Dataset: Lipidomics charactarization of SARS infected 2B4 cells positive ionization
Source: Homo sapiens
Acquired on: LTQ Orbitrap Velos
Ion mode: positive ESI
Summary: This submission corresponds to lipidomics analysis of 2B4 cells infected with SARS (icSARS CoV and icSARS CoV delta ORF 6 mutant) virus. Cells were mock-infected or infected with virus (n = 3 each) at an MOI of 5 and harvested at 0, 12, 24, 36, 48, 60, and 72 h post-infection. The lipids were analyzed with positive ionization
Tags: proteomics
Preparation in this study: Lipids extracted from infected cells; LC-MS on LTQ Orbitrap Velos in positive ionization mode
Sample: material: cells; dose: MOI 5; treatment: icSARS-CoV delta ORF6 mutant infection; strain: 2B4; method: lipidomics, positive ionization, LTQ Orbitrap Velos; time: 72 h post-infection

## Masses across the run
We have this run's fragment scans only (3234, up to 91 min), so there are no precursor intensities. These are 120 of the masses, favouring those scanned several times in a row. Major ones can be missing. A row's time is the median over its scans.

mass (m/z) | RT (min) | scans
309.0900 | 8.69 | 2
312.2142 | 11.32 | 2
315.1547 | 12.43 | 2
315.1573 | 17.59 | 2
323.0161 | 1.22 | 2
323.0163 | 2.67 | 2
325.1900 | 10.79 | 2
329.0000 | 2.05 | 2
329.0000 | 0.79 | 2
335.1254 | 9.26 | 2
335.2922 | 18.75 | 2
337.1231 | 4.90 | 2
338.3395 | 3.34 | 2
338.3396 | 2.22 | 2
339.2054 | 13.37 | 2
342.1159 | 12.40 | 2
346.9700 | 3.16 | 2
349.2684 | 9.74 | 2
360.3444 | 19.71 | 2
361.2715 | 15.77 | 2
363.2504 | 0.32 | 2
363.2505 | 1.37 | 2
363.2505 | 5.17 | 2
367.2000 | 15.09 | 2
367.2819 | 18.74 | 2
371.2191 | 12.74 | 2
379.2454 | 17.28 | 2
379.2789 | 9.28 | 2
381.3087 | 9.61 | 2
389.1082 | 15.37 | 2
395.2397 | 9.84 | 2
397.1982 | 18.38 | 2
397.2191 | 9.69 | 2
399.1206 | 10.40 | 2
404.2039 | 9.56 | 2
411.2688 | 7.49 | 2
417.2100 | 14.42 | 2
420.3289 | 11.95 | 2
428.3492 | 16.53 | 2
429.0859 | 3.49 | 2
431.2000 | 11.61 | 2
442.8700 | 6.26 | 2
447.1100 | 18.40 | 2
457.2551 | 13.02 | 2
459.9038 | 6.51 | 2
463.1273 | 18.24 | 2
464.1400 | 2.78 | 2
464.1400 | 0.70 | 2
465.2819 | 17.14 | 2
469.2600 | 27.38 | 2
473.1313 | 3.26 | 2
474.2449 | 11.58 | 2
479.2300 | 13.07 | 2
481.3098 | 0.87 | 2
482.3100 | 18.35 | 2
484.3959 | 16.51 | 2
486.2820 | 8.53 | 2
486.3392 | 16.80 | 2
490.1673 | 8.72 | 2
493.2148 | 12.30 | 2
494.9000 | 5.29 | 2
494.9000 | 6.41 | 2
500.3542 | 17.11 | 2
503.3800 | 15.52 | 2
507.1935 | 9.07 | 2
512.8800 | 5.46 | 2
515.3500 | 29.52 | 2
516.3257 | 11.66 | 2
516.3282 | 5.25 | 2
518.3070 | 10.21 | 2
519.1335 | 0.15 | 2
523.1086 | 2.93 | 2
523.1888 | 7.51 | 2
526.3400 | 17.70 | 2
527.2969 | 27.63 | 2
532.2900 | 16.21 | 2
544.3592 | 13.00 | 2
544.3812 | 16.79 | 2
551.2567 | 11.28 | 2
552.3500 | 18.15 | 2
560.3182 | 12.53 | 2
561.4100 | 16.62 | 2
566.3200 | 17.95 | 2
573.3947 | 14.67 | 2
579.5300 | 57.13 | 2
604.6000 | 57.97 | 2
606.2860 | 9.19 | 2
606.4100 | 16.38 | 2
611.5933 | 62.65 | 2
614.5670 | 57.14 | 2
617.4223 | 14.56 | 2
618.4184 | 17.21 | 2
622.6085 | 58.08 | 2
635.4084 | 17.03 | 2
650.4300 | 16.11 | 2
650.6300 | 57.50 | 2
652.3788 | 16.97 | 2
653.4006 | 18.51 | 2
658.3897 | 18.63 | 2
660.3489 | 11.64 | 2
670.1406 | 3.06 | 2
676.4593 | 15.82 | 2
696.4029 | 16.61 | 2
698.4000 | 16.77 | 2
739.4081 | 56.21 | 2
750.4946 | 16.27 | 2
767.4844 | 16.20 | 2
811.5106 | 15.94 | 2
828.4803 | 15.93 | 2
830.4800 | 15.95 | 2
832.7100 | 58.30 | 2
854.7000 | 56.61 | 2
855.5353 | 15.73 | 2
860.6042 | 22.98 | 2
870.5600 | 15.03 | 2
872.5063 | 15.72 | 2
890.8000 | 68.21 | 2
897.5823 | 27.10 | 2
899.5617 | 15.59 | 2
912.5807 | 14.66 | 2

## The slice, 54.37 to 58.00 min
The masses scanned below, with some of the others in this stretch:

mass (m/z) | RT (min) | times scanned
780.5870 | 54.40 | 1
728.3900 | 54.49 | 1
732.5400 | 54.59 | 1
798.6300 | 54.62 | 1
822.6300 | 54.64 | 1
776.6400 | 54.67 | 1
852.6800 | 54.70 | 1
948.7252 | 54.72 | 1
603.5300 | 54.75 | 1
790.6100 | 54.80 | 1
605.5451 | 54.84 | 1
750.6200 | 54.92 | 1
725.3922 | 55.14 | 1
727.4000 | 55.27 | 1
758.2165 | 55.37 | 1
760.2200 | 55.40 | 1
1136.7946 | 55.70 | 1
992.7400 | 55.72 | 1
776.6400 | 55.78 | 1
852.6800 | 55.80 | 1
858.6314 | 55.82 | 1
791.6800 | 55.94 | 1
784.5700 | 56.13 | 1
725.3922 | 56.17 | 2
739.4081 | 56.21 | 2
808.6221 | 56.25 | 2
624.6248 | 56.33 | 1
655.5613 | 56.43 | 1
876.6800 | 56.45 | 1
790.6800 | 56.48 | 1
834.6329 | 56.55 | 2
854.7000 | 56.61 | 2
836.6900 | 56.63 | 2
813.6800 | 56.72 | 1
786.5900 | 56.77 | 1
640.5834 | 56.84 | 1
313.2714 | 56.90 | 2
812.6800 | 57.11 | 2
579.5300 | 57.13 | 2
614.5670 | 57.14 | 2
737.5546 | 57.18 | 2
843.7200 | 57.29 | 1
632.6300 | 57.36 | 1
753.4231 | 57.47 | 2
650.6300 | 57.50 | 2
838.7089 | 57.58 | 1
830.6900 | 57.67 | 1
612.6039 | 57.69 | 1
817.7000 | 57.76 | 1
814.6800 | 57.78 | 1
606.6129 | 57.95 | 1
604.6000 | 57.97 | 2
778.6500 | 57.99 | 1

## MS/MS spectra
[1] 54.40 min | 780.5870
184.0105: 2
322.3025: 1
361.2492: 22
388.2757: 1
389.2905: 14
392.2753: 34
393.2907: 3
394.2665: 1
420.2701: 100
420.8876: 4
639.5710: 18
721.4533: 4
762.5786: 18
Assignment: Losses from the precursor: H2O to 762.5786, C2H8NO4P to 639.5710. Best ion formula, uncertain: C45H83NO7P+. This scan alone may not settle the call.

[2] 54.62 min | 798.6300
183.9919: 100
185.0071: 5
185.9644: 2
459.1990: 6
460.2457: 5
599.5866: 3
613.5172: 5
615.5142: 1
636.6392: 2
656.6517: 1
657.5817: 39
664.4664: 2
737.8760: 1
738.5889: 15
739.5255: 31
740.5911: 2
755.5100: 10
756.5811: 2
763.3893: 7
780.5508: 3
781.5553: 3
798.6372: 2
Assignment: A weak lead: PE O-39:0, C44H90NO7P, [M+Na]+. This ion alone may not settle the call.

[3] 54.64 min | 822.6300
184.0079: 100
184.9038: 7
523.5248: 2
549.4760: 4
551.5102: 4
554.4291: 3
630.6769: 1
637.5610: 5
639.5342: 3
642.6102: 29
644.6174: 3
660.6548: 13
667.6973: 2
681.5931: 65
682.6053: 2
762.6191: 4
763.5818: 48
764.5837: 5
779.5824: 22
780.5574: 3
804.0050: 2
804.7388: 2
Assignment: Best ion formula, uncertain: C48H89NO7P+.

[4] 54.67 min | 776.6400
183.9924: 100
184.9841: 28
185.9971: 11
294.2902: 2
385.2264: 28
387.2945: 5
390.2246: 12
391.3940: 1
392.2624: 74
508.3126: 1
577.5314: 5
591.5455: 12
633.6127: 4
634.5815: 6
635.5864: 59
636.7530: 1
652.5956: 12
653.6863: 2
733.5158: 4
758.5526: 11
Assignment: Best ion formula, uncertain: C44H91NO7P+. This scan alone may not settle the call.

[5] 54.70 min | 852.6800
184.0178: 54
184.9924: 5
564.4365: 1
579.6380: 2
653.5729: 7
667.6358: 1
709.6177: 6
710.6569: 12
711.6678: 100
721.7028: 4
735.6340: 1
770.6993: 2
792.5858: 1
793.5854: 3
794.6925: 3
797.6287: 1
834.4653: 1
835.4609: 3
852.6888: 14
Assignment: Losses from the precursor: C2H8NO4P to 711.6678. Likely formula C50H94NO7P ([M+H]+, ion C50H95NO7P+). This scan alone may not settle the call.

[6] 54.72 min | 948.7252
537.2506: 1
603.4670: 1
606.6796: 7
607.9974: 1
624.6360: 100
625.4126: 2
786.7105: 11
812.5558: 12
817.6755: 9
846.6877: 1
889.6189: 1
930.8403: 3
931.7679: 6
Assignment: A weak lead: Hex2Cer 40:0;O2, C52H101NO13, [M+H]+. This scan alone may not settle the call.

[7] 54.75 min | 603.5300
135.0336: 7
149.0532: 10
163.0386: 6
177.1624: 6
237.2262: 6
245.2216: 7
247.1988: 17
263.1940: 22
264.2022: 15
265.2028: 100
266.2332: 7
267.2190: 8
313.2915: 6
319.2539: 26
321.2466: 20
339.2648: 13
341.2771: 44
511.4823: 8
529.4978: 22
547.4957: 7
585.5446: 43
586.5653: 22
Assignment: Best ion formula, uncertain: C39H71O4+. This scan alone may not settle the call. Much of the strong signal is not assigned to this ion.

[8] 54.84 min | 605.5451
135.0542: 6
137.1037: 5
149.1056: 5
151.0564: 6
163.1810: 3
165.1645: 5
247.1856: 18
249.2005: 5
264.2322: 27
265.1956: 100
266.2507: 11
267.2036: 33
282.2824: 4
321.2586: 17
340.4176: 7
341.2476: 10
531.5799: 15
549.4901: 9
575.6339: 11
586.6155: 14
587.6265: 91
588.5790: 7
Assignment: The ion is C39H73O4+. This scan alone may not settle the call.

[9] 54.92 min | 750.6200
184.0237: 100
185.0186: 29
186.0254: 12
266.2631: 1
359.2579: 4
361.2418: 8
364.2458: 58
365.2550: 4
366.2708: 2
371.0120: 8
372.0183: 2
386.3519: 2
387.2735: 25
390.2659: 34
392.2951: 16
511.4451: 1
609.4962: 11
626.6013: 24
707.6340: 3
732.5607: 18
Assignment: Best ion formula, uncertain: C45H84NO7+. This scan alone may not settle the call.

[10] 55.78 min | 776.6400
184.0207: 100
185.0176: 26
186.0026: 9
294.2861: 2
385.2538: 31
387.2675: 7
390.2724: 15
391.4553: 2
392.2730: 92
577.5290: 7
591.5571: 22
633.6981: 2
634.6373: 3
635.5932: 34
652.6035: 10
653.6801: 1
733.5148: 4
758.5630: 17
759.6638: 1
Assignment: Best ion formula, uncertain: C44H91NO7P+. This scan alone may not settle the call.

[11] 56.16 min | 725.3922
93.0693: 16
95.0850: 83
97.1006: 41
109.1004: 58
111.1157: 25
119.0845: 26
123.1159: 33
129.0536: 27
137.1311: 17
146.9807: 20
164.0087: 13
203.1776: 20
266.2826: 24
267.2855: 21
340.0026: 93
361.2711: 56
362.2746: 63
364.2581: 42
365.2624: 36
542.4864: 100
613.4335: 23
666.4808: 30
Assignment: Fragments with one fitting formula: 111.1157 C8H15+, 97.1006 C7H13+. Formula: undetermined. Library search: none.

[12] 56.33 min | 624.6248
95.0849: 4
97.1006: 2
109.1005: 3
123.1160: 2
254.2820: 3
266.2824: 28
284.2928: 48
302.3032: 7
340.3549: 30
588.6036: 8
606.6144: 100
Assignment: Likely formula C40H81NO3 ([M+H]+, ion C40H82NO3+). Likely class: Sphingolipids.

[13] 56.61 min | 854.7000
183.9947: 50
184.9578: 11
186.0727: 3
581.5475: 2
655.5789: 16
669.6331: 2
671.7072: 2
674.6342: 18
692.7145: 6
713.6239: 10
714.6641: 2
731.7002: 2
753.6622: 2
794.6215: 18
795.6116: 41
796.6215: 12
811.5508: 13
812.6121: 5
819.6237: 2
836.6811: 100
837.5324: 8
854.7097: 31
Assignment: Losses from the precursor: C6H12O6 to 674.6342. Best ion formula, uncertain: C50H96NO9+. This ion alone may not settle the call.

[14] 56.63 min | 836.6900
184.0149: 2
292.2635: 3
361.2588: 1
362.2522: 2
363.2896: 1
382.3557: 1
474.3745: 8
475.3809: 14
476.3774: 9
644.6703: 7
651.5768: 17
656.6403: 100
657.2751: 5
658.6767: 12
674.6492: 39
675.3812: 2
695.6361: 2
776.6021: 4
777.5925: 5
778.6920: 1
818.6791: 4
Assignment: A weak lead: HexCer 44:3;O2, C50H93NO8, [M+H]+. This scan alone may not settle the call.

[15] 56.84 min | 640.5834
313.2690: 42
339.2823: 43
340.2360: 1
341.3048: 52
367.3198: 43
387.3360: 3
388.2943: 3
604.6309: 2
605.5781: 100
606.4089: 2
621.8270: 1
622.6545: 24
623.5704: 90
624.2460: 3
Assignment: The ion is C39H78NO5+.

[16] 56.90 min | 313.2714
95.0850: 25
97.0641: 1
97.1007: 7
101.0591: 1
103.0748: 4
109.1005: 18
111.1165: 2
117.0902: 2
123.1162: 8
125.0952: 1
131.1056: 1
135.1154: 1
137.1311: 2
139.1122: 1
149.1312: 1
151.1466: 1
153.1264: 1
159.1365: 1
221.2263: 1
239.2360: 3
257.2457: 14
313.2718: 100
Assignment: Likely the lipid MG 16:0 (C19H38O4, [M+H-H2O]+).

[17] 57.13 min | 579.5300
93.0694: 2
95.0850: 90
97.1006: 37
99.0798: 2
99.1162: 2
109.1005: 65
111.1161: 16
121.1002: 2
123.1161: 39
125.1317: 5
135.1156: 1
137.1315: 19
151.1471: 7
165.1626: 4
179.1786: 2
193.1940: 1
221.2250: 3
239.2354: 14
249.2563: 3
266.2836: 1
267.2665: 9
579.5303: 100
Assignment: Best ion formula, uncertain: C37H71O4+.

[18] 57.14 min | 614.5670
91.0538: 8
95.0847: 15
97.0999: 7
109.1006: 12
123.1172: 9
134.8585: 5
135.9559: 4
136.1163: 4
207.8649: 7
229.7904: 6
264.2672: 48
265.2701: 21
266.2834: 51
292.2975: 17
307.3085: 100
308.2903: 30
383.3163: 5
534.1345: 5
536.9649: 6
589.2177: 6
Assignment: Best ion formula, uncertain: C37H76NO5+. This scan alone may not settle the call.

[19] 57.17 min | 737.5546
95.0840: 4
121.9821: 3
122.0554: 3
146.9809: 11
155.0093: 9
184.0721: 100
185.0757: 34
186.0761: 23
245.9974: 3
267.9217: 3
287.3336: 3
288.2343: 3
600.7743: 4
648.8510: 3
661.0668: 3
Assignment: Likely the lipid SM 37:5;O2 (C42H77N2O6P, [M+H]+).

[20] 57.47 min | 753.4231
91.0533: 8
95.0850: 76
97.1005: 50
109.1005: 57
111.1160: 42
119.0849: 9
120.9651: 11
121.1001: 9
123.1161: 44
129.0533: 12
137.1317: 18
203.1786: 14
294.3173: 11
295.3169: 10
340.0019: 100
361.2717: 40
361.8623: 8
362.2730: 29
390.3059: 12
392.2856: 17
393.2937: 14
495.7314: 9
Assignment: Fragments with one fitting formula: 111.1160 C8H15+, 97.1005 C7H13+. Formula: undetermined. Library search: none.

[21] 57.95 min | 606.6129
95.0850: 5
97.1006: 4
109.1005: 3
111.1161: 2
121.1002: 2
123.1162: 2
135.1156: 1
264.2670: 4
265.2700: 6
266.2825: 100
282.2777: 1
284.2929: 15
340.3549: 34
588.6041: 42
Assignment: Level 3: related to Cer 40:1;O2, with -O (-15.9949 Da). Formula C40H79NO2, [M+H]+. Likely change: one oxygen fewer (a deoxy form). Treat the relationship as a lead only.

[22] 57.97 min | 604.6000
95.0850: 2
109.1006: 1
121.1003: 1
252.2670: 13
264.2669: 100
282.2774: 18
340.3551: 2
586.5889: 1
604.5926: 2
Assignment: Fragments are those of a ceramide. Mass fits Cer 18:1;O2/22:0, C40H79NO3, as [M+H-H2O]+. Double-bond positions are not determined.

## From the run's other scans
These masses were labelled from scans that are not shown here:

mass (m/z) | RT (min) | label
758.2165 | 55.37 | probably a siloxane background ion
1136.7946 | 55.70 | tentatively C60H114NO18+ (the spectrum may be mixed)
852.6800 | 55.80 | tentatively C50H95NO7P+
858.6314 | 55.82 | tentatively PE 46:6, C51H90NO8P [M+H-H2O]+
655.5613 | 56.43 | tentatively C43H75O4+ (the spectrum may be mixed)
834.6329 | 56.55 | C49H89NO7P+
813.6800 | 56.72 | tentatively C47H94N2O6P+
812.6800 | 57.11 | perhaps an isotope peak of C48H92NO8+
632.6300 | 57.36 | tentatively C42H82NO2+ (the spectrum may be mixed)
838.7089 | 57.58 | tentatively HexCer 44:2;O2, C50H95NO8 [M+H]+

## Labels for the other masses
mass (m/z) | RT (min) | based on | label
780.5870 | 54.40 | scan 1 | tentatively C45H83NO7P+
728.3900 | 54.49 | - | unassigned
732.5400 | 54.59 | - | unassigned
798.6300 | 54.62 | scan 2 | tentatively PE O-39:0, C44H90NO7P [M+Na]+
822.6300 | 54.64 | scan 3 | tentatively C48H89NO7P+
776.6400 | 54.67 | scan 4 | tentatively C44H91NO7P+
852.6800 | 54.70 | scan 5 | probably C50H94NO7P [M+H]+
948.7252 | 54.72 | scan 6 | tentatively Hex2Cer 40:0;O2, C52H101NO13 [M+H]+
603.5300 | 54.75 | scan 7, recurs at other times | tentatively C39H71O4+ (the spectrum may be mixed) (perhaps background, or a peak's tail)
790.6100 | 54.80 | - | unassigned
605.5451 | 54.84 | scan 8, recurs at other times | probably C39H73O4+ (perhaps background, or a peak's tail)
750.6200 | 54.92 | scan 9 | tentatively C45H84NO7+
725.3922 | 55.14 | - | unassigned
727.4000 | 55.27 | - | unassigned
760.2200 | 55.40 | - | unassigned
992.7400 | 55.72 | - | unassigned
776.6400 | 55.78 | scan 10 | tentatively C44H91NO7P+
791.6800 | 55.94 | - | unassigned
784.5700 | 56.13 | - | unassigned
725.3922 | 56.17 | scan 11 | unassigned
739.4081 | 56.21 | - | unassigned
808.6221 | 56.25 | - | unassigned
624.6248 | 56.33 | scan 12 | probably C40H81NO3 [M+H]+
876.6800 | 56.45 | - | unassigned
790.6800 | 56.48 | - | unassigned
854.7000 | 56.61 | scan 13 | tentatively C50H96NO9+
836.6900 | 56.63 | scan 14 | tentatively HexCer 44:3;O2, C50H93NO8 [M+H]+
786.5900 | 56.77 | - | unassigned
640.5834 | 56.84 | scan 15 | C39H78NO5+
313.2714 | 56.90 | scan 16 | likely MG 16:0, C19H38O4 [M+H-H2O]+
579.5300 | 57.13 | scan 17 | tentatively C37H71O4+
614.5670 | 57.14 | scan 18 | tentatively C37H76NO5+
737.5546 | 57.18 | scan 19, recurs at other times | likely SM 37:5;O2, C42H77N2O6P [M+H]+ (perhaps background, or a peak's tail)
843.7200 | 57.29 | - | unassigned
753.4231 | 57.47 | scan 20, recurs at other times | unassigned (perhaps background, or a peak's tail)
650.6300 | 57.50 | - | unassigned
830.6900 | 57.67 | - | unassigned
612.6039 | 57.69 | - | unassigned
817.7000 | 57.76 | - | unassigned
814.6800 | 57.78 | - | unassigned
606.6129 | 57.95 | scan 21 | probably C40H79NO2 [M+H]+
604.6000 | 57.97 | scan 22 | Cer 18:1;O2/22:0, C40H79NO3 [M+H-H2O]+
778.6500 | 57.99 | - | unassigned